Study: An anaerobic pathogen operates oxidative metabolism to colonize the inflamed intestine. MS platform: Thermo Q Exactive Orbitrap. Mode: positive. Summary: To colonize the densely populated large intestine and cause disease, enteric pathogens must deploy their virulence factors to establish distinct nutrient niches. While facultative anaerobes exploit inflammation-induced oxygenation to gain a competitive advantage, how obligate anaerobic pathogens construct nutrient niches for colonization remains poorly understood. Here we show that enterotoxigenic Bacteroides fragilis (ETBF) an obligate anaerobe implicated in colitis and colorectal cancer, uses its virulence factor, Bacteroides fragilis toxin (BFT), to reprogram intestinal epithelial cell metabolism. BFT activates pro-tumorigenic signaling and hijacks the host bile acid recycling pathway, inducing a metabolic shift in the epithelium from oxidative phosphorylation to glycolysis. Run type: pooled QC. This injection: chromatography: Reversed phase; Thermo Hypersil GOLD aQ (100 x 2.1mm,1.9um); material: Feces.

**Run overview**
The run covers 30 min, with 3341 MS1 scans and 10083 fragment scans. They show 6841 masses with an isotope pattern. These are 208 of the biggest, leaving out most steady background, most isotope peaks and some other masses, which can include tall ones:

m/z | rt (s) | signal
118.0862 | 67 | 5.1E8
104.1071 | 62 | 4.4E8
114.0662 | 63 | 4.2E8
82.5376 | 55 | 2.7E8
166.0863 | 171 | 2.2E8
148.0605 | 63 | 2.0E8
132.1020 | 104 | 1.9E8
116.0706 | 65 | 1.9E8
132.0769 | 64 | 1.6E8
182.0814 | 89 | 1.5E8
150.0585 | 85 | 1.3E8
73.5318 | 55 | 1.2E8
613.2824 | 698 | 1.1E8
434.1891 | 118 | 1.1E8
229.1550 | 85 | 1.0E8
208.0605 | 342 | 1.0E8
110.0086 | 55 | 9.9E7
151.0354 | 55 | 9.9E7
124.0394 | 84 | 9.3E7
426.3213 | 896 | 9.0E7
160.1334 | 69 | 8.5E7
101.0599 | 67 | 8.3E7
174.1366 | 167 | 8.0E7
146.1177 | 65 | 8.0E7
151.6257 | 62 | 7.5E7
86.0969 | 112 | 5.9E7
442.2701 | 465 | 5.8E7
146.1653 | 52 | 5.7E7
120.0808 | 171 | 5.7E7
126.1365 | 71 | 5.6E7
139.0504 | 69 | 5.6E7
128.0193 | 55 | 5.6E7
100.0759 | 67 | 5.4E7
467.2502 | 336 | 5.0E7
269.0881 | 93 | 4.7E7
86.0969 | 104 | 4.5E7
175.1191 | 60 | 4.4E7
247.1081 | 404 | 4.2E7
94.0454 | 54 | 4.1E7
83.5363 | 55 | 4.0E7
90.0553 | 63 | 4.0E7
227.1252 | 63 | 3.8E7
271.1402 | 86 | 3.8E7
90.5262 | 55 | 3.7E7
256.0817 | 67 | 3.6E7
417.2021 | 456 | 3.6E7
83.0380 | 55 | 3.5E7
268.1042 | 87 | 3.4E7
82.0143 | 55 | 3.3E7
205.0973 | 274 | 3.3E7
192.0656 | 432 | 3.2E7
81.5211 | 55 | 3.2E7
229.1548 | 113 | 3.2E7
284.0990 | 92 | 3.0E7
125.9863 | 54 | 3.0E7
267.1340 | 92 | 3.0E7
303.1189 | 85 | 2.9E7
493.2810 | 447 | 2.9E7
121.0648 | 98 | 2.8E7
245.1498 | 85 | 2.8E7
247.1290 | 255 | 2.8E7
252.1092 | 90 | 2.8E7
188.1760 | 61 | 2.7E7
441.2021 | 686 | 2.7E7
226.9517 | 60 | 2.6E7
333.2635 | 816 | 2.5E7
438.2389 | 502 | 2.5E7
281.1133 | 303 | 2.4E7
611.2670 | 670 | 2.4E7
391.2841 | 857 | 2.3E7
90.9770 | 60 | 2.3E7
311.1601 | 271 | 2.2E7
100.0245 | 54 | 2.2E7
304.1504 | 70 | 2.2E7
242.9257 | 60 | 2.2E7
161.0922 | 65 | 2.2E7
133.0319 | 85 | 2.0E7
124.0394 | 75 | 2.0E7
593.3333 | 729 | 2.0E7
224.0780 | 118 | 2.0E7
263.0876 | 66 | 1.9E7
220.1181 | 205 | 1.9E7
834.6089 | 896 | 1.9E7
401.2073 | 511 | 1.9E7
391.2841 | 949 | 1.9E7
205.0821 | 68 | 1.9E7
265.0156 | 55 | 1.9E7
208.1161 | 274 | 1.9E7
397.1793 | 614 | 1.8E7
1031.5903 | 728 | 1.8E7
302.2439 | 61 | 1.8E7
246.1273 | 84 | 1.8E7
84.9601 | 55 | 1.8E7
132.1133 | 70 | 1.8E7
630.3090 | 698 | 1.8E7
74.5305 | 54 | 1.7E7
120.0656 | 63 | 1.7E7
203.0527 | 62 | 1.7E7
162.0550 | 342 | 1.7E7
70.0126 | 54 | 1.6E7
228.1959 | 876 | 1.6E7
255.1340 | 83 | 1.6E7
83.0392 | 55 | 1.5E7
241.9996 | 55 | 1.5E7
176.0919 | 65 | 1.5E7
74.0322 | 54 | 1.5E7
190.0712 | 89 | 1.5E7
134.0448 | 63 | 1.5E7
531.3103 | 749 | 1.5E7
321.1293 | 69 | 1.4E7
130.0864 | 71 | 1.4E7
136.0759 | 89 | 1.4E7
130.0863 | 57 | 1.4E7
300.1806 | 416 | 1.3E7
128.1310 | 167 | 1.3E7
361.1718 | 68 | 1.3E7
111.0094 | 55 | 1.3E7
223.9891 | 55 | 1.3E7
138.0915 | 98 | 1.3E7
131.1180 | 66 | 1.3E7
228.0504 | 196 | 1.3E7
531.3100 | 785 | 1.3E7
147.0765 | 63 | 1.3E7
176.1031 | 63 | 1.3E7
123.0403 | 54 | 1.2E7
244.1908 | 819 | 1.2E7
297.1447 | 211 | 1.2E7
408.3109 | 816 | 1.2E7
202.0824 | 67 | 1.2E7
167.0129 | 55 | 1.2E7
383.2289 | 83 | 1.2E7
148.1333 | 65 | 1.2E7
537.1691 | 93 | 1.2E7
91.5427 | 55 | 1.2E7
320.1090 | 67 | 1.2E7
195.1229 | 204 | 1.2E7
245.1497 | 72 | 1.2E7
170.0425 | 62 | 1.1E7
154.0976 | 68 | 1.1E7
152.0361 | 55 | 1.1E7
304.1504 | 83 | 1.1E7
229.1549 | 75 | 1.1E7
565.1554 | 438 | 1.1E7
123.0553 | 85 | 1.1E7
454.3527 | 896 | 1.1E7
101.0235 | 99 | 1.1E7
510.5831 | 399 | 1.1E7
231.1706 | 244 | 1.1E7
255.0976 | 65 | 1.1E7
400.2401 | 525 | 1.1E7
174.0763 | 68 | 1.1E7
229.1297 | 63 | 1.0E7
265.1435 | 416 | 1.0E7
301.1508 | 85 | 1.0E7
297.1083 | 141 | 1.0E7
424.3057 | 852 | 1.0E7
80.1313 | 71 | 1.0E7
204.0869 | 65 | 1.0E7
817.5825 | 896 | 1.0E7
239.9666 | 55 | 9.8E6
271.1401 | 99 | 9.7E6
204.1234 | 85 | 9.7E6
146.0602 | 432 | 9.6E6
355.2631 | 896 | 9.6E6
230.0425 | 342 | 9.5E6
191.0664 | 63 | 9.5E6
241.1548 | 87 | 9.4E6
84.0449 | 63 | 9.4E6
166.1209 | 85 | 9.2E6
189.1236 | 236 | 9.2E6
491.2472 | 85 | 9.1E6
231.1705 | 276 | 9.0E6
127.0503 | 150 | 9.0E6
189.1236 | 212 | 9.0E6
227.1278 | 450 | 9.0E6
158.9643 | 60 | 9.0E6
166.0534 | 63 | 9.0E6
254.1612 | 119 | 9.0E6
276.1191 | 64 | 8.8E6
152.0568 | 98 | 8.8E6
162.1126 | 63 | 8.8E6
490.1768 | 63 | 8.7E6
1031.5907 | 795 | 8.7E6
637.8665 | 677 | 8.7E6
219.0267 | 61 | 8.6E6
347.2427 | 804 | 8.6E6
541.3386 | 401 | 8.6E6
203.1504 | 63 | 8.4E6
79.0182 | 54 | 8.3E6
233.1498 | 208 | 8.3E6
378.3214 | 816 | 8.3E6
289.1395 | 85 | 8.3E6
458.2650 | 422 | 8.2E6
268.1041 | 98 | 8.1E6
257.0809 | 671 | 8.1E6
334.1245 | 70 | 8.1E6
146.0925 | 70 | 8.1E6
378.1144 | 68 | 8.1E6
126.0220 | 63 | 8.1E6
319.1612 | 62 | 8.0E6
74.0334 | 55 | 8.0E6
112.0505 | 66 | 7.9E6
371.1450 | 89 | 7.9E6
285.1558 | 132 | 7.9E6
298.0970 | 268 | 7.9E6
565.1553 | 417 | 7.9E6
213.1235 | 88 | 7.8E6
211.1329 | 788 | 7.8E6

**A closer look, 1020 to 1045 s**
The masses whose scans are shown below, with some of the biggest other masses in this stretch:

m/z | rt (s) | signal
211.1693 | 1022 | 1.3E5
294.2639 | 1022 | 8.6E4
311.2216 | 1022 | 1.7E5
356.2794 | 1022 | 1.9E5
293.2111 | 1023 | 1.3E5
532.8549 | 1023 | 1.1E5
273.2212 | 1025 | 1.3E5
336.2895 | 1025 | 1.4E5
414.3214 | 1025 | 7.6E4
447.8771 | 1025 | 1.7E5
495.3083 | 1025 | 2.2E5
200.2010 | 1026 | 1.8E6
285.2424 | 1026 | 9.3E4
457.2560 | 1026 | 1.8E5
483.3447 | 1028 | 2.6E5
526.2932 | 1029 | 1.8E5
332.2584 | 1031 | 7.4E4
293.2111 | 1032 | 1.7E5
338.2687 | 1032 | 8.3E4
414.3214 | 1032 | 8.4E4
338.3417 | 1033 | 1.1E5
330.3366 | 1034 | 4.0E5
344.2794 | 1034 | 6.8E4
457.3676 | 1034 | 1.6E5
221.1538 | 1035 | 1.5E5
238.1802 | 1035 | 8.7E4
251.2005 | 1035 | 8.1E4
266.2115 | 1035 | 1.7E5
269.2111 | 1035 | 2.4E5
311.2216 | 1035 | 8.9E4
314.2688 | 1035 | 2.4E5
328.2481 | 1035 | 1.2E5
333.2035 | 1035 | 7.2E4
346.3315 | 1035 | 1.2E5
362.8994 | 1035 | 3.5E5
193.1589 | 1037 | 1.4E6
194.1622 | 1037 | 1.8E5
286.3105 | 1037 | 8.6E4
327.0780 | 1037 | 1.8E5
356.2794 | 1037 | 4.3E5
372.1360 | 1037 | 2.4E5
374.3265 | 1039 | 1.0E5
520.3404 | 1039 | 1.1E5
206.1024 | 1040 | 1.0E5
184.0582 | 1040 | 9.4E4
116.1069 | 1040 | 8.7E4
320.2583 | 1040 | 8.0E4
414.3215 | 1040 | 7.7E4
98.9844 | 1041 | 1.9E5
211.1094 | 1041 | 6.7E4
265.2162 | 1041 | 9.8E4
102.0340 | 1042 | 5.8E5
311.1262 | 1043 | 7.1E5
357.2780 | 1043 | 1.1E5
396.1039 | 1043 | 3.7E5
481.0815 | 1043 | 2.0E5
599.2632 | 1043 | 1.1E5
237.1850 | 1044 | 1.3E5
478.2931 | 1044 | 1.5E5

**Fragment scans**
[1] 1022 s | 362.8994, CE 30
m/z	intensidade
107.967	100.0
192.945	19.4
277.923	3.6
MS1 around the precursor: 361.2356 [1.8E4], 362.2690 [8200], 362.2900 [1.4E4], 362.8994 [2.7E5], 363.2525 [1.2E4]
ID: Probably not a sample metabolite as such: salt cluster ion, N4O12Na5+. Confidence 0.97.

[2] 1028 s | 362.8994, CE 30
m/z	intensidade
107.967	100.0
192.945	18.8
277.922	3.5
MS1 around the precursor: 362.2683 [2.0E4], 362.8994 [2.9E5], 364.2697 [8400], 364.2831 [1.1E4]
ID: Probably not a sample metabolite as such: salt cluster ion, N4O12Na5+. Confidence 0.97.

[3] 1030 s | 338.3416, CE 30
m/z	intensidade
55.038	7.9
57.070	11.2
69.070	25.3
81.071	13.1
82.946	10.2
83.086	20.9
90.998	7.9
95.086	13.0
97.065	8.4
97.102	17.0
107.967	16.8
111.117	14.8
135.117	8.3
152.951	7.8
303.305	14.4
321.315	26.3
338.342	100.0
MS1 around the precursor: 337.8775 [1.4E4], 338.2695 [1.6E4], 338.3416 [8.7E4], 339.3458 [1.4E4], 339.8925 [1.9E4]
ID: Ion formula C22H44NO+; adduct and structure open. Confidence 1.00.
Fragment ions: 57.070 = C4H9+; 69.070 = C5H9+; 81.071 = C6H9+; 83.086 = C6H11+; 95.086 = C7H11+; 97.065 = C6H9O+; 97.102 = C7H13+; 111.117 = C8H15+; 135.117 = C10H15+; 303.305 = C22H39+ (loss of H2O + NH3); 321.315 = C22H41O+ (loss of NH3); 338.342 = C22H44NO+ (precursor)

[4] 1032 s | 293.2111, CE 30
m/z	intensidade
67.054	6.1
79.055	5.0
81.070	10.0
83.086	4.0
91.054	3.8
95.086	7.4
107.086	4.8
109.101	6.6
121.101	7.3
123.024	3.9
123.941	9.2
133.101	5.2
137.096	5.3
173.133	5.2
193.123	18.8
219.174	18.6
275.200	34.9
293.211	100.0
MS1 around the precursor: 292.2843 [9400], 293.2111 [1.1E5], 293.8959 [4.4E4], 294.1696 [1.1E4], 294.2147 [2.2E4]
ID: Ion formula C18H29O3+; adduct and structure open. Confidence 0.99.
Fragment ions: 67.054 = C5H7+; 79.055 = C6H7+; 81.070 = C6H9+; 83.086 = C6H11+; 91.054 = C7H7+; 95.086 = C7H11+; 107.086 = C8H11+; 109.101 = C8H13+; 121.101 = C9H13+; 133.101 = C10H13+; 137.096 = C9H13O+; 173.133 = C13H17+; 193.123 = C12H17O2+; 219.174 = C15H23O+ (loss of C3H6O2); 275.200 = C18H27O2+ (loss of H2O); 293.211 = C18H29O3+ (precursor)

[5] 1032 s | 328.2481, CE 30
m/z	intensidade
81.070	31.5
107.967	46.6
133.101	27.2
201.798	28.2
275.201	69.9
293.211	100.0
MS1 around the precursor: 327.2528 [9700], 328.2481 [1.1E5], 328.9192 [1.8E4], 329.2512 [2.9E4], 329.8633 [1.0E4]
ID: Tentative composition C18H34NO4+. Confidence 0.74.
Fragment ions: 81.070 = C6H9+; 133.101 = C10H13+; 275.201 = C18H27O2+ (loss of 2 H2O + NH3); 293.211 = C18H29O3+ (loss of H2O + NH3)

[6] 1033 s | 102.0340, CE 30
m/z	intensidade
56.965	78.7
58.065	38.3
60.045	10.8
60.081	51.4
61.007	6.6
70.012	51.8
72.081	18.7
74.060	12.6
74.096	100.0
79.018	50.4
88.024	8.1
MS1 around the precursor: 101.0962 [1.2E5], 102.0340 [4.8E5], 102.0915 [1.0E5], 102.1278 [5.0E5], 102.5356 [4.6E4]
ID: No annotation. The spectrum may be mixed.

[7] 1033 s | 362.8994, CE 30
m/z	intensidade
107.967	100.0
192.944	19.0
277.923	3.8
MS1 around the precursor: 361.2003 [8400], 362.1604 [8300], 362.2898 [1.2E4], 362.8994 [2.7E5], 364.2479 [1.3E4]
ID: Probably not a sample metabolite as such: salt cluster ion, N4O12Na5+. Confidence 0.97.

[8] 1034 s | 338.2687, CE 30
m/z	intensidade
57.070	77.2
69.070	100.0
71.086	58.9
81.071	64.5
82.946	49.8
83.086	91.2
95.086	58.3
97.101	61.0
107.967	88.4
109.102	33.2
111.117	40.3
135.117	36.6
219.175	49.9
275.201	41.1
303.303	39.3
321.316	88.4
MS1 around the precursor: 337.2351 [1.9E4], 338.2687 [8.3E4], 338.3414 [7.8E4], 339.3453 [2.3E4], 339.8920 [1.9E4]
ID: Tentative composition C20H36NO3+. This spectrum alone may not be enough to confirm it. Confidence 0.75. The spectrum may be mixed.
Fragment ions: 57.070 = C4H9+; 69.070 = C5H9+; 71.086 = C5H11+; 81.071 = C6H9+; 83.086 = C6H11+; 95.086 = C7H11+; 97.101 = C7H13+; 109.102 = C8H13+; 111.117 = C8H15+; 135.117 = C10H15+; 219.175 = C15H23O+; 275.201 = C18H27O2+

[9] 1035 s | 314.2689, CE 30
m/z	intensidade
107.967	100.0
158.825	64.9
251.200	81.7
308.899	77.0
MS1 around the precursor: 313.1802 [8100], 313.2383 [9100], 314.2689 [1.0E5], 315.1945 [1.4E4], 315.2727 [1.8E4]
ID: Tentative composition C18H36NO3+. Some main peaks are unassigned, so the spectrum may be mixed.

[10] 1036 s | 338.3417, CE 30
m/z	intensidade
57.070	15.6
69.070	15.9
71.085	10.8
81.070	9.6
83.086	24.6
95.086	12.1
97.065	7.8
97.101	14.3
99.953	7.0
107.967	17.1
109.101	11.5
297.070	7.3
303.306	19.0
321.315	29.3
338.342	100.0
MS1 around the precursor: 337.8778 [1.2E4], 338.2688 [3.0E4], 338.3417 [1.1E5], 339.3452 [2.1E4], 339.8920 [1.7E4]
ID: Ion formula C22H44NO+; adduct and structure open. Confidence 1.00.
Fragment ions: 57.070 = C4H9+; 69.070 = C5H9+; 71.085 = C5H11+; 81.070 = C6H9+; 83.086 = C6H11+; 95.086 = C7H11+; 97.065 = C6H9O+; 97.101 = C7H13+; 109.101 = C8H13+; 303.306 = C22H39+ (loss of H2O + NH3); 321.315 = C22H41O+ (loss of NH3); 338.342 = C22H44NO+ (precursor)

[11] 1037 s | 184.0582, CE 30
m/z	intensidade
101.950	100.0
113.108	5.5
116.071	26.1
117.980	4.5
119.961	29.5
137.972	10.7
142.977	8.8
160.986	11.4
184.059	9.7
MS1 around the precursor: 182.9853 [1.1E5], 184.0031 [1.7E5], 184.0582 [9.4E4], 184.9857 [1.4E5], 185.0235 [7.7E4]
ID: Reads as inorganic or metal-containing ion. Confidence 0.80. The spectrum may be mixed.

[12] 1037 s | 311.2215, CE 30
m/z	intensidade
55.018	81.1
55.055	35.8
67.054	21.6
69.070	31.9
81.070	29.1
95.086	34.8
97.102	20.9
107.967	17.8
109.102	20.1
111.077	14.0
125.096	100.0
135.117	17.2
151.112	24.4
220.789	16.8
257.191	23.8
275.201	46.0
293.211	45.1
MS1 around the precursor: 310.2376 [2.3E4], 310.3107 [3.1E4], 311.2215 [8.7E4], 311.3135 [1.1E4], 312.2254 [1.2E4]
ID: Ion formula C18H31O4+; adduct and structure open. Confidence 0.99.
Fragment ions: 55.018 = C3H3O+; 55.055 = C4H7+; 67.054 = C5H7+; 69.070 = C5H9+; 81.070 = C6H9+; 95.086 = C7H11+; 97.102 = C7H13+; 109.102 = C8H13+; 125.096 = C8H13O+; 135.117 = C10H15+; 151.112 = C10H15O+; 257.191 = C18H25O+ (loss of 3 H2O); 275.201 = C18H27O2+ (loss of 2 H2O); 293.211 = C18H29O3+ (loss of H2O)

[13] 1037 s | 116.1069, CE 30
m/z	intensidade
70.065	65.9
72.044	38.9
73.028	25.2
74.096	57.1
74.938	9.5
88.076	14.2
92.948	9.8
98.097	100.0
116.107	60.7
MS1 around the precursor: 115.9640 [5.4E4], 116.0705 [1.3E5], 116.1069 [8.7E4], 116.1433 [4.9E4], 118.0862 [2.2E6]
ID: Ion formula C6H14NO+; adduct and structure open. Confidence 1.00.
Fragment ions: 70.065 = C4H8N+ (loss of C2H6O); 72.044 = C3H6NO+ (loss of C3H8); 74.096 = C4H12N+ (loss of C2H2O); 88.076 = C4H10NO+ (loss of C2H4); 98.097 = C6H12N+ (loss of H2O); 116.107 = C6H14NO+ (precursor)

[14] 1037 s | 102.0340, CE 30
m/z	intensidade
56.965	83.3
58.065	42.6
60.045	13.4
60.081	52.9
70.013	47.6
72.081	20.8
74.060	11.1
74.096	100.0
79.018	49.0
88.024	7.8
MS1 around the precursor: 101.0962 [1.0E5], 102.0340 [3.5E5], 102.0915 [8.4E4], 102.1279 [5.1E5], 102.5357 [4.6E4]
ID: No confident match or formula. The spectrum may be mixed.

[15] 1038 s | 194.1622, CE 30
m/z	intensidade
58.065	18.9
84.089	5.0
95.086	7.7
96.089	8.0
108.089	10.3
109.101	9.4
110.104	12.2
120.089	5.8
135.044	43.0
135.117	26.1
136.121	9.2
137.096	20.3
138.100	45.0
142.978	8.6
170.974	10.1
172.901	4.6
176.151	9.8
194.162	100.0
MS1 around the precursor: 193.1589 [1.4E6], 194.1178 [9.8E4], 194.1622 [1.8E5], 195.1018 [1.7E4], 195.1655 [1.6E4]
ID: Ion formula C13H21O+; adduct and structure open. What was isolated is the M+1 isotope of that ion.

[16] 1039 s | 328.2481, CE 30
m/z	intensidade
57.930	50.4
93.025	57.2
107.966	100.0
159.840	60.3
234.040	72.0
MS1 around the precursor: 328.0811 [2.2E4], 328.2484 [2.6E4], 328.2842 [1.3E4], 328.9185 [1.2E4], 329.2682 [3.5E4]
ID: Tentative composition C18H34NO4+. The spectrum may be mixed.

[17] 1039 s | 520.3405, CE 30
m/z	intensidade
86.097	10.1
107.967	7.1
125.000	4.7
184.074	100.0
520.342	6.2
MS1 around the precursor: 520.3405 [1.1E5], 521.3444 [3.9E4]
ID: Likely the lipid LPC 18:2 (C26H50NO7P, [M+H]+). Confidence 0.82.
Fragment ions: 86.097 = C5H12N+; 125.000 = C2H6O4P+; 184.074 = C5H15NO4P+; 520.342 = C26H51NO7P+ (precursor)

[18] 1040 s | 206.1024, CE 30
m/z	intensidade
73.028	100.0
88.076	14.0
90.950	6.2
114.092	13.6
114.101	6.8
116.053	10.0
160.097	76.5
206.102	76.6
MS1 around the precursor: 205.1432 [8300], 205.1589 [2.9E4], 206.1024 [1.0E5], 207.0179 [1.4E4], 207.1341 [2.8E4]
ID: Likely formula C8H15NO5 ([M+H]+, ion C8H16NO5+). Confidence 0.88. Class: Carboxylic acids and derivatives.
Candidates for C8H15NO5 [M+H]+, with the chance of each: O=COCCN(CCO)CCOC=O (in silico), p=0.12; not listed, p=0.88
Fragment ions: 73.028 = C3H5O2+; 88.076 = C4H10NO+; 114.092 = C6H12NO+ (loss of C2H4O4); 160.097 = C7H14NO3+ (loss of CH2O2); 206.102 = C8H16NO5+ (precursor)

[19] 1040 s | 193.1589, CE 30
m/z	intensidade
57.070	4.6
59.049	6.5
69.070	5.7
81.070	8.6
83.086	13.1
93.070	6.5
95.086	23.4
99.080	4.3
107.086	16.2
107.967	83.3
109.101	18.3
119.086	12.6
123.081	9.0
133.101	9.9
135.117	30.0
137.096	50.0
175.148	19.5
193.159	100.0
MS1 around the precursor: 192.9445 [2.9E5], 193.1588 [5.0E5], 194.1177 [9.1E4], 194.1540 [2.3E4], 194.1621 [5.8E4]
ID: Ion formula C13H21O+; adduct and structure open. May be an in-source fragment. Confidence 1.00.
Fragment ions: 57.070 = C4H9+; 59.049 = C3H7O+; 69.070 = C5H9+; 81.070 = C6H9+; 83.086 = C6H11+; 93.070 = C7H9+; 95.086 = C7H11+ (loss of C6H10O); 99.080 = C6H11O+ (loss of C7H10); 107.086 = C8H11+ (loss of C5H10O); 109.101 = C8H13+ (loss of C5H8O); 119.086 = C9H11+ (loss of C4H10O); 123.081 = C8H11O+ (loss of C5H10); 133.101 = C10H13+ (loss of C3H8O); 135.117 = C10H15+ (loss of C3H6O); 137.096 = C9H13O+ (loss of C4H8); 175.148 = C13H19+ (loss of H2O); 193.159 = C13H21O+ (precursor)

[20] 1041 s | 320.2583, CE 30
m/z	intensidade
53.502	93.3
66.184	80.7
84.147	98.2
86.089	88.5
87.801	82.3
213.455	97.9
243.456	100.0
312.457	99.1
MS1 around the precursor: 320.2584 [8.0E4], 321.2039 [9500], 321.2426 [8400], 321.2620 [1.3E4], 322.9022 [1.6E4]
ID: Tentative composition C20H34NO2+. This ion alone may not settle the call. Some main peaks are unassigned, so the spectrum may be mixed.

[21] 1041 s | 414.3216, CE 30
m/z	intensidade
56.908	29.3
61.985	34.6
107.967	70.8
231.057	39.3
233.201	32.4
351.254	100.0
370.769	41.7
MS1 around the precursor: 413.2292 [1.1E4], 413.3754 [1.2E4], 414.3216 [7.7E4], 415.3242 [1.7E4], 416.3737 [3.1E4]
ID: Tentative composition C23H44NO5+. Some main peaks are unassigned, so the spectrum may be mixed.

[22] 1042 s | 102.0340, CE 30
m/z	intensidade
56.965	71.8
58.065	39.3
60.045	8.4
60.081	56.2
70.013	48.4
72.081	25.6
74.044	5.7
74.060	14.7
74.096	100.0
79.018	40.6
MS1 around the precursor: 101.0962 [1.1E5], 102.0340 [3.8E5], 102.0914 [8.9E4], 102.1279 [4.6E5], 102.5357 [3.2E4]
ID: Not annotated. The spectrum may be mixed.

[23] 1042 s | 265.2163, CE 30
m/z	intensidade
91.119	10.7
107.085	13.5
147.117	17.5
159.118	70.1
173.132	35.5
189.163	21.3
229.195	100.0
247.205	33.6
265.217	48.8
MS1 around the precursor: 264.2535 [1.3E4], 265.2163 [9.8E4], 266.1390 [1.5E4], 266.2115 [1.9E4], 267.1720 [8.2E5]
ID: Mass differences fit 2 H2O to 229.195. By mass alone: 147.117 C11H15+.

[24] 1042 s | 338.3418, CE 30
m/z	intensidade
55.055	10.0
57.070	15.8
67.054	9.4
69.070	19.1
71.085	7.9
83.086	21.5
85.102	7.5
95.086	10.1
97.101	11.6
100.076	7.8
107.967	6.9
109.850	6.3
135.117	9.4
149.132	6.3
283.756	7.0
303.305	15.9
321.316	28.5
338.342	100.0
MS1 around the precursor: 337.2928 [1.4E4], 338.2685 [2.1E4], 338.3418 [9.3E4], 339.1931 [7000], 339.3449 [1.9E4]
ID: Lipid FA 22:1 amide (C22H43NO, [M+H]+); chains and positions are not fixed. Confidence 0.93.
Fragment ions: 55.055 = C4H7+; 57.070 = C4H9+; 67.054 = C5H7+; 69.070 = C5H9+; 71.085 = C5H11+; 83.086 = C6H11+; 85.102 = C6H13+; 95.086 = C7H11+; 97.101 = C7H13+; 100.076 = C5H10NO+; 135.117 = C10H15+; 149.132 = C11H17+; 303.305 = C22H39+ (loss of H2O + NH3); 321.316 = C22H41O+ (loss of NH3); 338.342 = C22H44NO+ (precursor)

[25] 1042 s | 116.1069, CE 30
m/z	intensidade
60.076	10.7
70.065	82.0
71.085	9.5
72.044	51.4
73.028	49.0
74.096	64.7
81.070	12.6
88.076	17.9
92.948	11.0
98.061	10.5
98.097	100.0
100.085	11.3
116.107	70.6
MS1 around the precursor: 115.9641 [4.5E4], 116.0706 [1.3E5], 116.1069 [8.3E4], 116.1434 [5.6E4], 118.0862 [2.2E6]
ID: Ion formula C6H14NO+; adduct and structure open. Confidence 1.00.
Fragment ions: 70.065 = C4H8N+ (loss of C2H6O); 71.085 = C5H11+ (loss of CH3NO); 72.044 = C3H6NO+ (loss of C3H8); 74.096 = C4H12N+ (loss of C2H2O); 81.070 = C6H9+ (loss of H2O + NH3); 88.076 = C4H10NO+ (loss of C2H4); 98.097 = C6H12N+ (loss of H2O); 116.107 = C6H14NO+ (precursor)

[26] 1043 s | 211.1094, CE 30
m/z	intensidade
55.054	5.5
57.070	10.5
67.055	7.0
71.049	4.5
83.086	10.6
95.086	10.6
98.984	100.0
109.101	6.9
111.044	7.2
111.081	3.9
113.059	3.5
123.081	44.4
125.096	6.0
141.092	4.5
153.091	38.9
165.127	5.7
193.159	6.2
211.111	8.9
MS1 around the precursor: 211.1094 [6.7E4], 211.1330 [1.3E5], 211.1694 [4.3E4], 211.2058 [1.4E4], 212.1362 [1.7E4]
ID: Tentative composition C8H20O4P+. Confidence 0.73. The spectrum may be mixed.
Fragment ions: 55.054 = C4H7+; 57.070 = C4H9+; 67.055 = C5H7+; 71.049 = C4H7O+; 83.086 = C6H11+; 95.086 = C7H11+; 98.984 = H4O4P+; 109.101 = C8H13+; 123.081 = C8H11O+; 125.096 = C8H13O+; 211.111 = C8H20O4P+ (precursor)

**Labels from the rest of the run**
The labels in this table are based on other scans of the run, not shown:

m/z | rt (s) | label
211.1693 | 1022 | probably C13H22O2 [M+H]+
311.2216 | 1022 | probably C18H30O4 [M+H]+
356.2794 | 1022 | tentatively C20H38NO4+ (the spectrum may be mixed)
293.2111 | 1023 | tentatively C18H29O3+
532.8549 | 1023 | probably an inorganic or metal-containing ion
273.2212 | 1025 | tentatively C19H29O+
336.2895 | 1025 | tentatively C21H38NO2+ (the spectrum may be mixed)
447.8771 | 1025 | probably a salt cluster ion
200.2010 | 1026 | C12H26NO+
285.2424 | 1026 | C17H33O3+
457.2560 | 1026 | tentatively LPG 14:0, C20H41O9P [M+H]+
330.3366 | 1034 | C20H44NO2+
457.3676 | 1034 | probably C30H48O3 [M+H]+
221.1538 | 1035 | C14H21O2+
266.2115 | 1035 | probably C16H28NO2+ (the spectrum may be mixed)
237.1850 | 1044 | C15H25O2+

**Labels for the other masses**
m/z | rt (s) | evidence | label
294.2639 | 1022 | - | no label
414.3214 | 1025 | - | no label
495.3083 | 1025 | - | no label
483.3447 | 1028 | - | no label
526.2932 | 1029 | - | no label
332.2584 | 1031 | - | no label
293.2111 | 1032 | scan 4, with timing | probably [M+H-H2O]+ of the molecule that gives 311.2216 (C18H30O4)
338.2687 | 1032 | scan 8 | tentatively C20H36NO3+ (the spectrum may be mixed)
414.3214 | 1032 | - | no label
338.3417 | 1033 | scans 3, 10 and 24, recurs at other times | FA 22:1 amide, C22H43NO [M+H]+, usually a lab contaminant (perhaps background, or a peak's tail)
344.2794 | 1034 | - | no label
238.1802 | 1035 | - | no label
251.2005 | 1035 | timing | probably an in-source fragment of the molecule that gives 314.2688 (tentatively C18H36NO3+)
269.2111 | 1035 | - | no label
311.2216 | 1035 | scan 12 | C18H31O4+, which with 333.2035 and 293.2111 fits [M+H]+ of C18H30O4
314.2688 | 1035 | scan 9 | tentatively C18H36NO3+ (the spectrum may be mixed)
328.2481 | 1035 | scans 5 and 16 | tentatively C18H34NO4+
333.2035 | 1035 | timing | probably [M+Na]+ of the molecule that gives 311.2216 (C18H30O4)
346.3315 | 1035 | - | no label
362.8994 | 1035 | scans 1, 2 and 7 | probably a salt cluster ion
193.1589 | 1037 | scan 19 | C13H21O+
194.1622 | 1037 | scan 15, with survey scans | probably an isotope peak of 193.1589
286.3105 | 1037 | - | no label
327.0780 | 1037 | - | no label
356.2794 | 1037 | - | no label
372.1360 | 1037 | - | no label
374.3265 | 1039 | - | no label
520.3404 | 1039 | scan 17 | likely LPC 18:2, C26H50NO7P [M+H]+
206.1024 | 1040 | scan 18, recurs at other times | probably C8H15NO5 [M+H]+ (perhaps background, or a peak's tail)
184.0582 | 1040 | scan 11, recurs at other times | probably an inorganic or metal-containing ion (perhaps background, or a peak's tail)
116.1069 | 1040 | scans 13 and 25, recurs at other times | C6H14NO+ (perhaps background, or a peak's tail)
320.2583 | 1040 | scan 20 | tentatively C20H34NO2+ (the spectrum may be mixed)
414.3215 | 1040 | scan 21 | tentatively C23H44NO5+ (the spectrum may be mixed)
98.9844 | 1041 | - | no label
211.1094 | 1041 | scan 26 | tentatively C8H20O4P+ (the spectrum may be mixed)
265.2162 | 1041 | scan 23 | no label
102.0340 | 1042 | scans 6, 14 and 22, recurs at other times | no label (perhaps background, or a peak's tail)
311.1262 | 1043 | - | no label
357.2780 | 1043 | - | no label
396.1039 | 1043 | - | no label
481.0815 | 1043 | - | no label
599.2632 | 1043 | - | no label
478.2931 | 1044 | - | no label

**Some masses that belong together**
- At 1035 s, 3 masses probably come from one molecule, C18H30O4: 311.2216 [M+H]+, 333.2035 [M+Na]+ and 293.2111 [M+H-H2O]+.